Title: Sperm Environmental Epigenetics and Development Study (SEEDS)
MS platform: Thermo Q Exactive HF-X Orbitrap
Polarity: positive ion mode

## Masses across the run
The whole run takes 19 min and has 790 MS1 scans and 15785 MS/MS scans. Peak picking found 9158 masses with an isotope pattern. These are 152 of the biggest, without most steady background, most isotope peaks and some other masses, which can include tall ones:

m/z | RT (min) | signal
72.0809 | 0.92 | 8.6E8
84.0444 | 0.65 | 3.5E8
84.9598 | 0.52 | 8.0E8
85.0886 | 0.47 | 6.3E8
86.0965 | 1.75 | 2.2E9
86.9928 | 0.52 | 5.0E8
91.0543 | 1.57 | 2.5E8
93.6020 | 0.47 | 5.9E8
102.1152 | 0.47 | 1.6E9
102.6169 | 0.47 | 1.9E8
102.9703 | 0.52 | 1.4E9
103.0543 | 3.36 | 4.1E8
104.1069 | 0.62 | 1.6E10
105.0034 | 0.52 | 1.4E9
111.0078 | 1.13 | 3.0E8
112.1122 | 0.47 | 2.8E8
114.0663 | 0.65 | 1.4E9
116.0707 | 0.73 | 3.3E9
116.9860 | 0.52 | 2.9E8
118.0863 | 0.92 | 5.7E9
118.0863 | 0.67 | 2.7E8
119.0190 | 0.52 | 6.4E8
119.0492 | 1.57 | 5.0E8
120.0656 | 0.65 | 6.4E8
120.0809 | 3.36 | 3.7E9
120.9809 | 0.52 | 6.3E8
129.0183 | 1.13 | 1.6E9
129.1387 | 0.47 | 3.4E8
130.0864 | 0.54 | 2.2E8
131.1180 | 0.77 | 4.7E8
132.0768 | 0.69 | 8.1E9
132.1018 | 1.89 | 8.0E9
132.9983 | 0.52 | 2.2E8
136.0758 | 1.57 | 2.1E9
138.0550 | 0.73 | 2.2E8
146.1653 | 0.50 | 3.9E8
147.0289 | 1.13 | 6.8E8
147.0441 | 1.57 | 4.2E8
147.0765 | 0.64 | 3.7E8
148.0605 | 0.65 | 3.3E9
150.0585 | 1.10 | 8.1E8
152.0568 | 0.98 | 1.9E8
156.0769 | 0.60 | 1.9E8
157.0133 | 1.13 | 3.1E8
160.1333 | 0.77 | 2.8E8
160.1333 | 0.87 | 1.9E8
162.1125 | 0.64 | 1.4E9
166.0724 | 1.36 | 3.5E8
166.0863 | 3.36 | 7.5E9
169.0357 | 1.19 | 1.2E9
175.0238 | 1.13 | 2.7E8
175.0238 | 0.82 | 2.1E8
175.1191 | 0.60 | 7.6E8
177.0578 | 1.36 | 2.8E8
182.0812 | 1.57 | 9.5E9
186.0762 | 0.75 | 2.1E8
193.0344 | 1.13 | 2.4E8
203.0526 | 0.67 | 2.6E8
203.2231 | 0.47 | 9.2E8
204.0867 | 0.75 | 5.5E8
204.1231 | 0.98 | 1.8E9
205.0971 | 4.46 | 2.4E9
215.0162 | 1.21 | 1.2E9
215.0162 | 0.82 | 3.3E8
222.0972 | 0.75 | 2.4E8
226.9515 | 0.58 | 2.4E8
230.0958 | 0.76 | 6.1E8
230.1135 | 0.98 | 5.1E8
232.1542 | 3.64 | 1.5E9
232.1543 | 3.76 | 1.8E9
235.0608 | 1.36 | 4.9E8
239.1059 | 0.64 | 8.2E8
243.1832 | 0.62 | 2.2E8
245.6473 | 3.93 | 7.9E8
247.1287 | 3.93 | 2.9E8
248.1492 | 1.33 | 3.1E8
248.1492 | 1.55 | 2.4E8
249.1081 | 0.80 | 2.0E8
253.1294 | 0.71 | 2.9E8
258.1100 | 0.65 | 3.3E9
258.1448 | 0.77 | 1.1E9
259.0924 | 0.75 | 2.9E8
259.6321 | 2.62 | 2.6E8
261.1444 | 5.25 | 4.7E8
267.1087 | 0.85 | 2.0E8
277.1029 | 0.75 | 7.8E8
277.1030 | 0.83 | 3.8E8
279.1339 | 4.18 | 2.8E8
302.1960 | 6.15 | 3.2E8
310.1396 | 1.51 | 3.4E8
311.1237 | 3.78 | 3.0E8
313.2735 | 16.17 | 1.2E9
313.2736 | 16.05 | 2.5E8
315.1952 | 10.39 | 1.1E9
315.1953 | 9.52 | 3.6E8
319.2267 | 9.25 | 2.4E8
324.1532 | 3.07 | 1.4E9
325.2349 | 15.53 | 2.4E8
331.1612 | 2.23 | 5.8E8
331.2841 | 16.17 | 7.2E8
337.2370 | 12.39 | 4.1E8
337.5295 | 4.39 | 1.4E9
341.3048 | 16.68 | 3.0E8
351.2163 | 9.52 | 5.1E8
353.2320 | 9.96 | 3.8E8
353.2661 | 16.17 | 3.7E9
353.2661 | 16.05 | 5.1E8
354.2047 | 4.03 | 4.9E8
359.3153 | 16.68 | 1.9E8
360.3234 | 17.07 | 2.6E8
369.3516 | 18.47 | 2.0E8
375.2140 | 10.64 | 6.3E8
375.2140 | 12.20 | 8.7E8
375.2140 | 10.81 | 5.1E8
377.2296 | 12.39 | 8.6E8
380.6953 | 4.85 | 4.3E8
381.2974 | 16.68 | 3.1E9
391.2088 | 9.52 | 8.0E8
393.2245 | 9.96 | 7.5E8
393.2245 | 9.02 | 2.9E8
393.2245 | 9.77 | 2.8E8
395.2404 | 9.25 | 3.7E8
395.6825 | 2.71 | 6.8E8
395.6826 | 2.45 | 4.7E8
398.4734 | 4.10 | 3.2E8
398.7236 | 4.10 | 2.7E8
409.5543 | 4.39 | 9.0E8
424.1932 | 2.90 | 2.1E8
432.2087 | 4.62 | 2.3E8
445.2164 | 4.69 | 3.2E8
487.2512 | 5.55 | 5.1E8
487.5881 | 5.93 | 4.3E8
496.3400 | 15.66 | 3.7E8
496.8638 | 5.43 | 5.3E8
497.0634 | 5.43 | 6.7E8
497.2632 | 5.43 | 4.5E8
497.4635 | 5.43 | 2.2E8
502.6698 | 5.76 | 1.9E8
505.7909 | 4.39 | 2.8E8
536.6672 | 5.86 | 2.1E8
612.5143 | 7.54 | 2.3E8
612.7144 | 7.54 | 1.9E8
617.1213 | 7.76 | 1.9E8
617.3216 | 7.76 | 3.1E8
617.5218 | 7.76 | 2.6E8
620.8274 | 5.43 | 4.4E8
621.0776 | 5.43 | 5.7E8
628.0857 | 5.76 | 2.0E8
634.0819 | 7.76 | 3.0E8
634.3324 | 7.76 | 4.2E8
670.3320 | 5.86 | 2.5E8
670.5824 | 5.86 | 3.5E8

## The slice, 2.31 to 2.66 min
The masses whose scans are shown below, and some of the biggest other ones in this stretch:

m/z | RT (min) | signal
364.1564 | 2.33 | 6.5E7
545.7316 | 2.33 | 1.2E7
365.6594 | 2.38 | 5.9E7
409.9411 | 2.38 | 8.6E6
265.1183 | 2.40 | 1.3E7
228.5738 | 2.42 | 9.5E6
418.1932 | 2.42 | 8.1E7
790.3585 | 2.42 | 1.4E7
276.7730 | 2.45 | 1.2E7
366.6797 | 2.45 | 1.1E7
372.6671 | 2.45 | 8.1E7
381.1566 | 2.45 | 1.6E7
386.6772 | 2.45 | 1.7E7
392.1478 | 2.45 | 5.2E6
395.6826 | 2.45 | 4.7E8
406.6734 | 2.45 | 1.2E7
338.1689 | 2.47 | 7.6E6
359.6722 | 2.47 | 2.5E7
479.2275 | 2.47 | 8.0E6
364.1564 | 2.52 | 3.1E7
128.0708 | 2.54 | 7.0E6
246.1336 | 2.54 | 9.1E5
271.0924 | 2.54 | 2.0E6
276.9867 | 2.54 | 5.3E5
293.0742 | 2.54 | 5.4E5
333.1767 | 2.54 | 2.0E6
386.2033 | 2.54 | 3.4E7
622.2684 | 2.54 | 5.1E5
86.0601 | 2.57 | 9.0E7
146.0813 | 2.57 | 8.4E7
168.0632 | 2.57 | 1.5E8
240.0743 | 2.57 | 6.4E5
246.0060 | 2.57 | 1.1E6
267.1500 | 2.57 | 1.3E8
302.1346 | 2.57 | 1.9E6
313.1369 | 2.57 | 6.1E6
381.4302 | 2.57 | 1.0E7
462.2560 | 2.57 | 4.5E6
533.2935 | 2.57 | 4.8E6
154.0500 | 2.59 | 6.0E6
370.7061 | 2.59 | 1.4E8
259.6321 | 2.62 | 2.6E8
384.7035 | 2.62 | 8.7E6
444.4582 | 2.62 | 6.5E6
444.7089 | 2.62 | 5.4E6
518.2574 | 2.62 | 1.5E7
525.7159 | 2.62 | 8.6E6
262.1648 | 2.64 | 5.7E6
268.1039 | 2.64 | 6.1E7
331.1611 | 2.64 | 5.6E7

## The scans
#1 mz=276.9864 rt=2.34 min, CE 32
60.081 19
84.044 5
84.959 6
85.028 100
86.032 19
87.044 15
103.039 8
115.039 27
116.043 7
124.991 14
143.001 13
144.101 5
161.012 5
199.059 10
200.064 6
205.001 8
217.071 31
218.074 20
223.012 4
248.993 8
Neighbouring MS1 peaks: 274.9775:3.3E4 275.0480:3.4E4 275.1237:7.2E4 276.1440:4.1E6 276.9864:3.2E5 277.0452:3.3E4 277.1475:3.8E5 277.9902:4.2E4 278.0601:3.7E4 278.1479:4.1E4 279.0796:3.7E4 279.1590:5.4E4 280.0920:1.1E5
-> Fragments with one fitting formula: 85.028 C4H5O2+, 60.081 C3H10N+. No confident formula. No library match. The spectrum may be mixed.

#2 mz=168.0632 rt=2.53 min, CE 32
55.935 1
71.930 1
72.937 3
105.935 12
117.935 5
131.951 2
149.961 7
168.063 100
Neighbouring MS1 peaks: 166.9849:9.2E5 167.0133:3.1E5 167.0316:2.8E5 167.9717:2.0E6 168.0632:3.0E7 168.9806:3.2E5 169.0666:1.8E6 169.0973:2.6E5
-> Likely inorganic or metal-containing ion. This scan alone may not settle the call. (p = 0.78)

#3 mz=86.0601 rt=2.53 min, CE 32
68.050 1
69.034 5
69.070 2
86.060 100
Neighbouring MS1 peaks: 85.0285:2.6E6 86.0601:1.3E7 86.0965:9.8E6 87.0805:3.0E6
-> Tentatively 2-Pyrrolidinone, OC1=NCCC1 or a related isomer (C4H7NO, [M+H]+). (p = 0.65).
Ranked candidates: 32% 2-Pyrrolidinone, OC1=NCCC1 as [M+H]+; 5% gamma-Aminobutyric acid, NCCCC(=O)O as [M+H-H2O]+; 63% other
Assigned peaks: 68.050 = C4H6N+ (loss of H2O); 69.034 = C4H5O+ (loss of NH3); 86.060 = C4H8NO+ (precursor)

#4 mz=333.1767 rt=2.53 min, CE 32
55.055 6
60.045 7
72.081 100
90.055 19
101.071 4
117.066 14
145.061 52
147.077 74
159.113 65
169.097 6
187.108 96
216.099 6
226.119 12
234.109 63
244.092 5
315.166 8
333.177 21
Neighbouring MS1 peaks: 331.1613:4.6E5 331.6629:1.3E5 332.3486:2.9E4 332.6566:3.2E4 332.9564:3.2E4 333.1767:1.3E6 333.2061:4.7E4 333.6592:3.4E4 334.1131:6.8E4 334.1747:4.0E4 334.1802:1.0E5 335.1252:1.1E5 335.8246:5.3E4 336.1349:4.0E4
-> Likely formula C13H24N4O6 ([M+H]+, ion C13H25N4O6+). (p = 1.00). Likely class: Polypeptides.
Ranked candidates for C13H24N4O6 [M+H]+: 23% CC(NC(=O)CNC(=O)C(CO)NC(=O)C(N)C(C)C)C(=O)O (in silico); 77% other
Assigned peaks: 55.055 = C4H7+; 60.045 = C2H6NO+; 72.081 = C4H10N+; 90.055 = C3H8NO2+; 101.071 = C4H9N2O+; 117.066 = C4H9N2O2+; 145.061 = C5H9N2O3+; 147.077 = C5H11N2O3+; 159.113 = C7H15N2O2+; 169.097 = C8H13N2O2+; 187.108 = C8H15N2O3+; 226.119 = C10H16N3O3+; 234.109 = C8H16N3O5+ (loss of C5H9NO); 244.092 = C9H14N3O5+ (loss of C4H11NO); 315.166 = C13H23N4O5+ (loss of H2O); 333.177 = C13H25N4O6+ (precursor)

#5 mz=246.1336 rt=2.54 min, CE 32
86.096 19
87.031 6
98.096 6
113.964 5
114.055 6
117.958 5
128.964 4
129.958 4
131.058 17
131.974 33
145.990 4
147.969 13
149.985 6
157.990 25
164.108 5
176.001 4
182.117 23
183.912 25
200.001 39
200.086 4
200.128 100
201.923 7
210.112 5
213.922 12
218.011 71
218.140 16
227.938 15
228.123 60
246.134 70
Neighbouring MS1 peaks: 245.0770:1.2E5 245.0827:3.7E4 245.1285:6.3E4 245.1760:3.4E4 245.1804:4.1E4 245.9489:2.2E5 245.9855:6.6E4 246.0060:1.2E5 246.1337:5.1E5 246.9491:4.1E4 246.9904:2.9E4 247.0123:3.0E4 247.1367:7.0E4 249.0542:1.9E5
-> Composition C11H20NO5+; not identified further. (p = 0.97).
Assigned peaks: 86.096 = C5H12N+; 98.096 = C6H12N+; 114.055 = C5H8NO2+; 164.108 = C10H14NO+; 182.117 = C10H16NO2+ (loss of CH2O2 + H2O); 200.128 = C10H18NO3+ (loss of CH2O2); 218.140 = C10H20NO4+ (loss of CO); 228.123 = C11H18NO4+ (loss of H2O); 246.134 = C11H20NO5+ (precursor)

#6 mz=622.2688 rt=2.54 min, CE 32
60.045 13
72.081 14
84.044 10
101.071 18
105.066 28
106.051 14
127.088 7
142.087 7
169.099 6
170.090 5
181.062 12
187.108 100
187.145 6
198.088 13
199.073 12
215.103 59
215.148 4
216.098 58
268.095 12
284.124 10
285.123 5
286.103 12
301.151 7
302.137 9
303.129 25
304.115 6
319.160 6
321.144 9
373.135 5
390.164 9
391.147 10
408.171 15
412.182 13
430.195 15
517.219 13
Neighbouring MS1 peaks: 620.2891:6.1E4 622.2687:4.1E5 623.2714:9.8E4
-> Fragments with one fitting formula: 142.087 C7H12NO2+, 105.066 C3H9N2O2+, 101.071 C4H9N2O+, 84.044 C4H6NO+, 72.081 C4H10N+, 60.045 C2H6NO+. No confident formula. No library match.

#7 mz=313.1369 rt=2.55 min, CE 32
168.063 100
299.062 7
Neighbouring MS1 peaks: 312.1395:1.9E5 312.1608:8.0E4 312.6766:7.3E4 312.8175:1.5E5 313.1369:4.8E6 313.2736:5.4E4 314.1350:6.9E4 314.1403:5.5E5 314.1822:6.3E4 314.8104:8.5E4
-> Composition C12H22N2NaO6+; not identified further. (p = 0.98).
Assigned peaks: 168.063 = C6H11NNaO3+

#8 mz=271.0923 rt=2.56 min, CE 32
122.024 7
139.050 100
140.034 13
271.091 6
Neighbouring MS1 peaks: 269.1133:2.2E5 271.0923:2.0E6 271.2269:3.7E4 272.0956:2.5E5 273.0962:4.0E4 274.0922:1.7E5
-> Likely formula C11H14N2O6 ([M+H]+, ion C11H15N2O6+). (p = 0.86).
Ranked candidates for C11H14N2O6 [M+H]+: 7% 1 Beta-ribofuranosylpyridin-4-one 3-carboxamide, NC(=O)c1cn(C2OC(CO)C(O)C2O)ccc1=O; 6% NC(=O)c1cccn(C2OC(CO)C(O)C2O)c1=O; 87% other
Assigned peaks: 122.024 = C6H4NO2+; 139.050 = C6H7N2O2+; 140.034 = C6H6NO3+; 271.091 = C11H15N2O6+ (precursor)

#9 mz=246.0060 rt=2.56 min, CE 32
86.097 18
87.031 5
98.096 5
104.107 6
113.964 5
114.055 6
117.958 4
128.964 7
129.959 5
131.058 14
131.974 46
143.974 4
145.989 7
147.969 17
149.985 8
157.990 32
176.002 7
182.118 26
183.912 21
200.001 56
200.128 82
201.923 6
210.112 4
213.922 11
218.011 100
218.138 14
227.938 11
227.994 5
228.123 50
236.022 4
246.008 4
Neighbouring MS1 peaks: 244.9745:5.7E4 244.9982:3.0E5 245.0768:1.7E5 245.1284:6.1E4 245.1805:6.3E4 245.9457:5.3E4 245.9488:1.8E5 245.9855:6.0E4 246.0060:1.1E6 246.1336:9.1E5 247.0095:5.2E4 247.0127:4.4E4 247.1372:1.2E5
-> Mass differences fit CO to 218.011, CH2O2 to 200.001. No confident formula. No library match. The spectrum may be mixed.

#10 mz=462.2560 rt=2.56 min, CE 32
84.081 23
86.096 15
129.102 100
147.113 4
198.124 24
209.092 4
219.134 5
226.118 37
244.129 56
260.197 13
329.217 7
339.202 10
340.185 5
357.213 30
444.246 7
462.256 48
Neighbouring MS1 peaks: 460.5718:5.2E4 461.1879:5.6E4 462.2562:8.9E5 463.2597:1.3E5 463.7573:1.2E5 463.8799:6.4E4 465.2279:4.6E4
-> Likely formula C19H35N5O8 ([M+H]+, ion C19H36N5O8+). (p = 1.00). Likely class: Polypeptides.
Ranked candidates for C19H35N5O8 [M+H]+: 15% CCC(C)C(NC(=O)C(CCCCN)NC(=O)C(N)CC(=O)O)C(=O)NC(CO)C(=O)O (in silico); 3% CC(C)CC(NC(=O)C(CCCCN)NC(=O)C(N)CC(=O)O)C(=O)NC(CO)C(=O)O (in silico); 82% other
Assigned peaks: 84.081 = C5H10N+; 86.096 = C5H12N+; 129.102 = C6H13N2O+; 147.113 = C6H15N2O2+; 198.124 = C9H16N3O2+; 209.092 = C10H13N2O3+; 219.134 = C9H19N2O4+; 226.118 = C10H16N3O3+; 244.129 = C10H18N3O4+; 260.197 = C12H26N3O3+; 329.217 = C15H29N4O4+; 357.213 = C16H29N4O5+; 444.246 = C19H34N5O7+ (loss of H2O); 462.256 = C19H36N5O8+ (precursor)

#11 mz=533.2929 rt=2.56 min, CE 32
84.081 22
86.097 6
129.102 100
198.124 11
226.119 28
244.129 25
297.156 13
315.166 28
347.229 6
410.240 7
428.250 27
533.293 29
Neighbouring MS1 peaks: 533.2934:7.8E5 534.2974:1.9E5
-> Likely formula C22H40N6O9 ([M+H]+, ion C22H41N6O9+). (p = 1.00). Likely class: Carboxylic acids and derivatives.
Assigned peaks: 84.081 = C5H10N+; 86.097 = C5H12N+; 129.102 = C6H13N2O+; 198.124 = C9H16N3O2+; 226.119 = C10H16N3O3+; 244.129 = C10H18N3O4+; 297.156 = C13H21N4O4+; 347.229 = C15H31N4O5+; 428.250 = C19H34N5O6+; 533.293 = C22H41N6O9+ (precursor)

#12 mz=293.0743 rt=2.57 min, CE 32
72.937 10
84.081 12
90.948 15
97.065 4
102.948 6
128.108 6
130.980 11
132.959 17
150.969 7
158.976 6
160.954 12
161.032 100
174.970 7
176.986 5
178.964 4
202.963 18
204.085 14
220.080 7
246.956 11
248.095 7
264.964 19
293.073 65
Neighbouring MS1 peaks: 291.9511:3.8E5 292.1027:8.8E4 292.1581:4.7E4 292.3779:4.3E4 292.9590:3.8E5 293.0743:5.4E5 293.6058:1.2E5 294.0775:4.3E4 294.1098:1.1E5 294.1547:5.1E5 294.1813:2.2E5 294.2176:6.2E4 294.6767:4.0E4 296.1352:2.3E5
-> Appears at about the same time as scan 8, and the two masses fit one molecule, C11H14N2O6, as [M+H]+ there and [M+Na]+ here. That would make the ion C11H14N2NaO6+.

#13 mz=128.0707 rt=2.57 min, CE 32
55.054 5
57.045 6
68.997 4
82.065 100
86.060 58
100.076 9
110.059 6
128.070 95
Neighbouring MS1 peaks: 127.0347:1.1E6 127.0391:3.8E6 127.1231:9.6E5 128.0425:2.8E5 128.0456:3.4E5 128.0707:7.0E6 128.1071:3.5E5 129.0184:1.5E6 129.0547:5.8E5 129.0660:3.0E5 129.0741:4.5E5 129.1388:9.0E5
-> Best ion formula, uncertain: C6H10NO2+. (p = 0.85).
Assigned peaks: 55.054 = C4H7+ (loss of C2H3NO2); 68.997 = C3HO2+ (loss of C3H9N); 82.065 = C5H8N+ (loss of CH2O2); 86.060 = C4H8NO+ (loss of C2H2O); 100.076 = C5H10NO+ (loss of CO); 110.059 = C6H8NO+ (loss of H2O); 128.070 = C6H10NO2+ (precursor)

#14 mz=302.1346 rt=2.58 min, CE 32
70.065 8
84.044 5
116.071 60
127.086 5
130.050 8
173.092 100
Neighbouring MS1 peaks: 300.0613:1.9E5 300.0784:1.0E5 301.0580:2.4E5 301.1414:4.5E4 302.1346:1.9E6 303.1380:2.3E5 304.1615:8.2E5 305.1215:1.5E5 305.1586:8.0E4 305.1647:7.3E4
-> Likely formula C12H19N3O6 ([M+H]+, ion C12H20N3O6+). (p = 1.00). Likely class: Carboxylic acids and derivatives.
Ranked candidates for C12H19N3O6 [M+H]+: 22% NC(CCC(=O)NCC(=O)N1CCCC1C(=O)O)C(=O)O (in silico); 78% other
Assigned peaks: 70.065 = C4H8N+; 84.044 = C4H6NO+; 116.071 = C5H10NO2+; 127.086 = C6H11N2O+; 130.050 = C5H8NO3+; 173.092 = C7H13N2O3+

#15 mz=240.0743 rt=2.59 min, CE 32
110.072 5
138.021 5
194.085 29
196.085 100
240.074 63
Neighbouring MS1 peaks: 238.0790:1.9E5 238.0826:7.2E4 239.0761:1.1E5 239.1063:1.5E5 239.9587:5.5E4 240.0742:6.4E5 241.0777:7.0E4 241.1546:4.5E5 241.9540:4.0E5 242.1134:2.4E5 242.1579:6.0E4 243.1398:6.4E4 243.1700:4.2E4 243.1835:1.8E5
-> Mass differences fit CO2 to 196.085. Fragments with one fitting formula: 110.072 C5H8N3+. Ranked ion formulas (unconfirmed): C11H11N3NaO2+ 0.23. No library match.

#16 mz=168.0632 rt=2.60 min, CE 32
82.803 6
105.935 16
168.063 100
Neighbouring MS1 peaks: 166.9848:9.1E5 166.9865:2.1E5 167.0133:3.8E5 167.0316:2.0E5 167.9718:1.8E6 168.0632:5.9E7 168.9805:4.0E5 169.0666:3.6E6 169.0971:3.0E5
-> Likely inorganic or metal-containing ion. This scan alone may not settle the call. (p = 0.78)

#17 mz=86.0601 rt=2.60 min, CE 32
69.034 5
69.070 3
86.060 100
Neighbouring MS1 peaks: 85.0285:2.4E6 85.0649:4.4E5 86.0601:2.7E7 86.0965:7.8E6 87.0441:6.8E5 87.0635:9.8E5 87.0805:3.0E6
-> Composition C4H8NO+; not identified further. (p = 1.00).
Assigned peaks: 69.034 = C4H5O+ (loss of NH3); 86.060 = C4H8NO+ (precursor)

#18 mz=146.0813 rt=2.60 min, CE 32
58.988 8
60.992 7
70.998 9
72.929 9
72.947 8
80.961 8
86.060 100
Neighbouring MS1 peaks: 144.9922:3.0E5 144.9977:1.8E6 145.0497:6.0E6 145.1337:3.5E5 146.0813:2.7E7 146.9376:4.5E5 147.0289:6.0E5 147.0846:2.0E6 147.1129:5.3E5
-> Tentatively 4-acetamidobutanoate, CC(=O)NCCCC(=O)O (C6H11NO3, [M+H]+). (p = 0.61).
Ranked candidates for C6H11NO3 [M+H]+: 61% 4-acetamidobutanoate, CC(=O)NCCCC(=O)O; 39% other
Assigned peaks: 60.992 = CHO3+ (loss of C5H11N); 86.060 = C4H8NO+ (loss of C2H4O2)

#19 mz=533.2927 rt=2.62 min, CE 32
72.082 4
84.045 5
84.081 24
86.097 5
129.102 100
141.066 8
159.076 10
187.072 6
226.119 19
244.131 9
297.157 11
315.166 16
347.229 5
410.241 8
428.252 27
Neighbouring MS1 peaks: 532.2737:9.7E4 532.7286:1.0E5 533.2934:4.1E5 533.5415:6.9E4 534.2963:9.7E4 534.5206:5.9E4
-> Likely formula C22H40N6O9 ([M+H]+, ion C22H41N6O9+). (p = 0.98). Likely class: Carboxylic acids and derivatives.
Assigned peaks: 72.082 = C4H10N+; 84.045 = C4H6NO+; 84.081 = C5H10N+; 86.097 = C5H12N+; 129.102 = C6H13N2O+; 141.066 = C6H9N2O2+; 159.076 = C6H11N2O3+; 226.119 = C10H16N3O3+; 297.157 = C13H21N4O4+; 347.229 = C15H31N4O5+; 410.241 = C19H32N5O5+

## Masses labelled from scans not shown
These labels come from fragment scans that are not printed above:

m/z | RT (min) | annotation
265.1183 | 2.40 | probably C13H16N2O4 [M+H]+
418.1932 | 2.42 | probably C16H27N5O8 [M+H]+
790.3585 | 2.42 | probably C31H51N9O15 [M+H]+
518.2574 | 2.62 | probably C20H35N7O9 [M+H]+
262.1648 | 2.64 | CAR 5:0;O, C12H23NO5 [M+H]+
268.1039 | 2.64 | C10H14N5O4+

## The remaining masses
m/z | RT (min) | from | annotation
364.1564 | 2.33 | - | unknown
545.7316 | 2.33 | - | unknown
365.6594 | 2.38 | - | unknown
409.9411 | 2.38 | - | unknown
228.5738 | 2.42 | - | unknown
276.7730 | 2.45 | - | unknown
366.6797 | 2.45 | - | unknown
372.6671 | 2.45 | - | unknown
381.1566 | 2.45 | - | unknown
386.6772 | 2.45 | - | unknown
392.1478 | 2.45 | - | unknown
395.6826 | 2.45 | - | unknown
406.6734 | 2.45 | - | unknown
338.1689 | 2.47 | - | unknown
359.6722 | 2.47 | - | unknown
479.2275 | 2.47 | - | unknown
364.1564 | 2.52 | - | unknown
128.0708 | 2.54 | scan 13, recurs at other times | tentatively C6H10NO2+ (perhaps background, or a peak's tail)
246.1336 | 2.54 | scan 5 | C11H20NO5+
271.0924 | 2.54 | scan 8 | probably C11H14N2O6 [M+H]+
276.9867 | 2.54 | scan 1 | unknown
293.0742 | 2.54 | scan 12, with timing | probably [M+Na]+ of the molecule that gives 271.0924 (C11H14N2O6)
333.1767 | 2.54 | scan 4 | probably C13H24N4O6 [M+H]+
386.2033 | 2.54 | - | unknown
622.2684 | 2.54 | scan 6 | unknown
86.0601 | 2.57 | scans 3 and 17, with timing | tentatively 2-Pyrrolidinone or an isomer, C4H7NO [M+H]+, though it may just be an in-source fragment of the molecule that gives 146.0813 (tentatively 4-acetamidobutanoate)
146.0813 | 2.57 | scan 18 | tentatively 4-acetamidobutanoate, C6H11NO3 [M+H]+
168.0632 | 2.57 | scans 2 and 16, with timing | probably [M+Na]+ of the molecule that gives 146.0813 (tentatively 4-acetamidobutanoate)
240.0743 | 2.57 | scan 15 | unknown
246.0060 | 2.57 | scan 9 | unknown
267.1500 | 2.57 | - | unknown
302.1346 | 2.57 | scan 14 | probably C12H19N3O6 [M+H]+
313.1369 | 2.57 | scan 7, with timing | probably [2M+Na]+ of the molecule that gives 146.0813 (tentatively 4-acetamidobutanoate)
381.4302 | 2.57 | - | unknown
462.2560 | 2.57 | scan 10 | probably C19H35N5O8 [M+H]+
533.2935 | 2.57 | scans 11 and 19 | probably C22H40N6O9 [M+H]+
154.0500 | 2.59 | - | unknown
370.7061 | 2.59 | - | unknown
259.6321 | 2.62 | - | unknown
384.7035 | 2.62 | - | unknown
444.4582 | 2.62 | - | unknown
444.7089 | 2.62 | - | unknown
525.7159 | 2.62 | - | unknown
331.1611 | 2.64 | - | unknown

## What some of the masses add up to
- At 2.54 min, 2 masses probably come from one molecule, C11H14N2O6: 271.0924 [M+H]+ and 293.0742 [M+Na]+.
- At 2.57 min, 3 masses probably come from one molecule, tentatively 4-acetamidobutanoate (C6H11NO3): 146.0813 [M+H]+, 168.0632 [M+Na]+ and 313.1369 [2M+Na]+.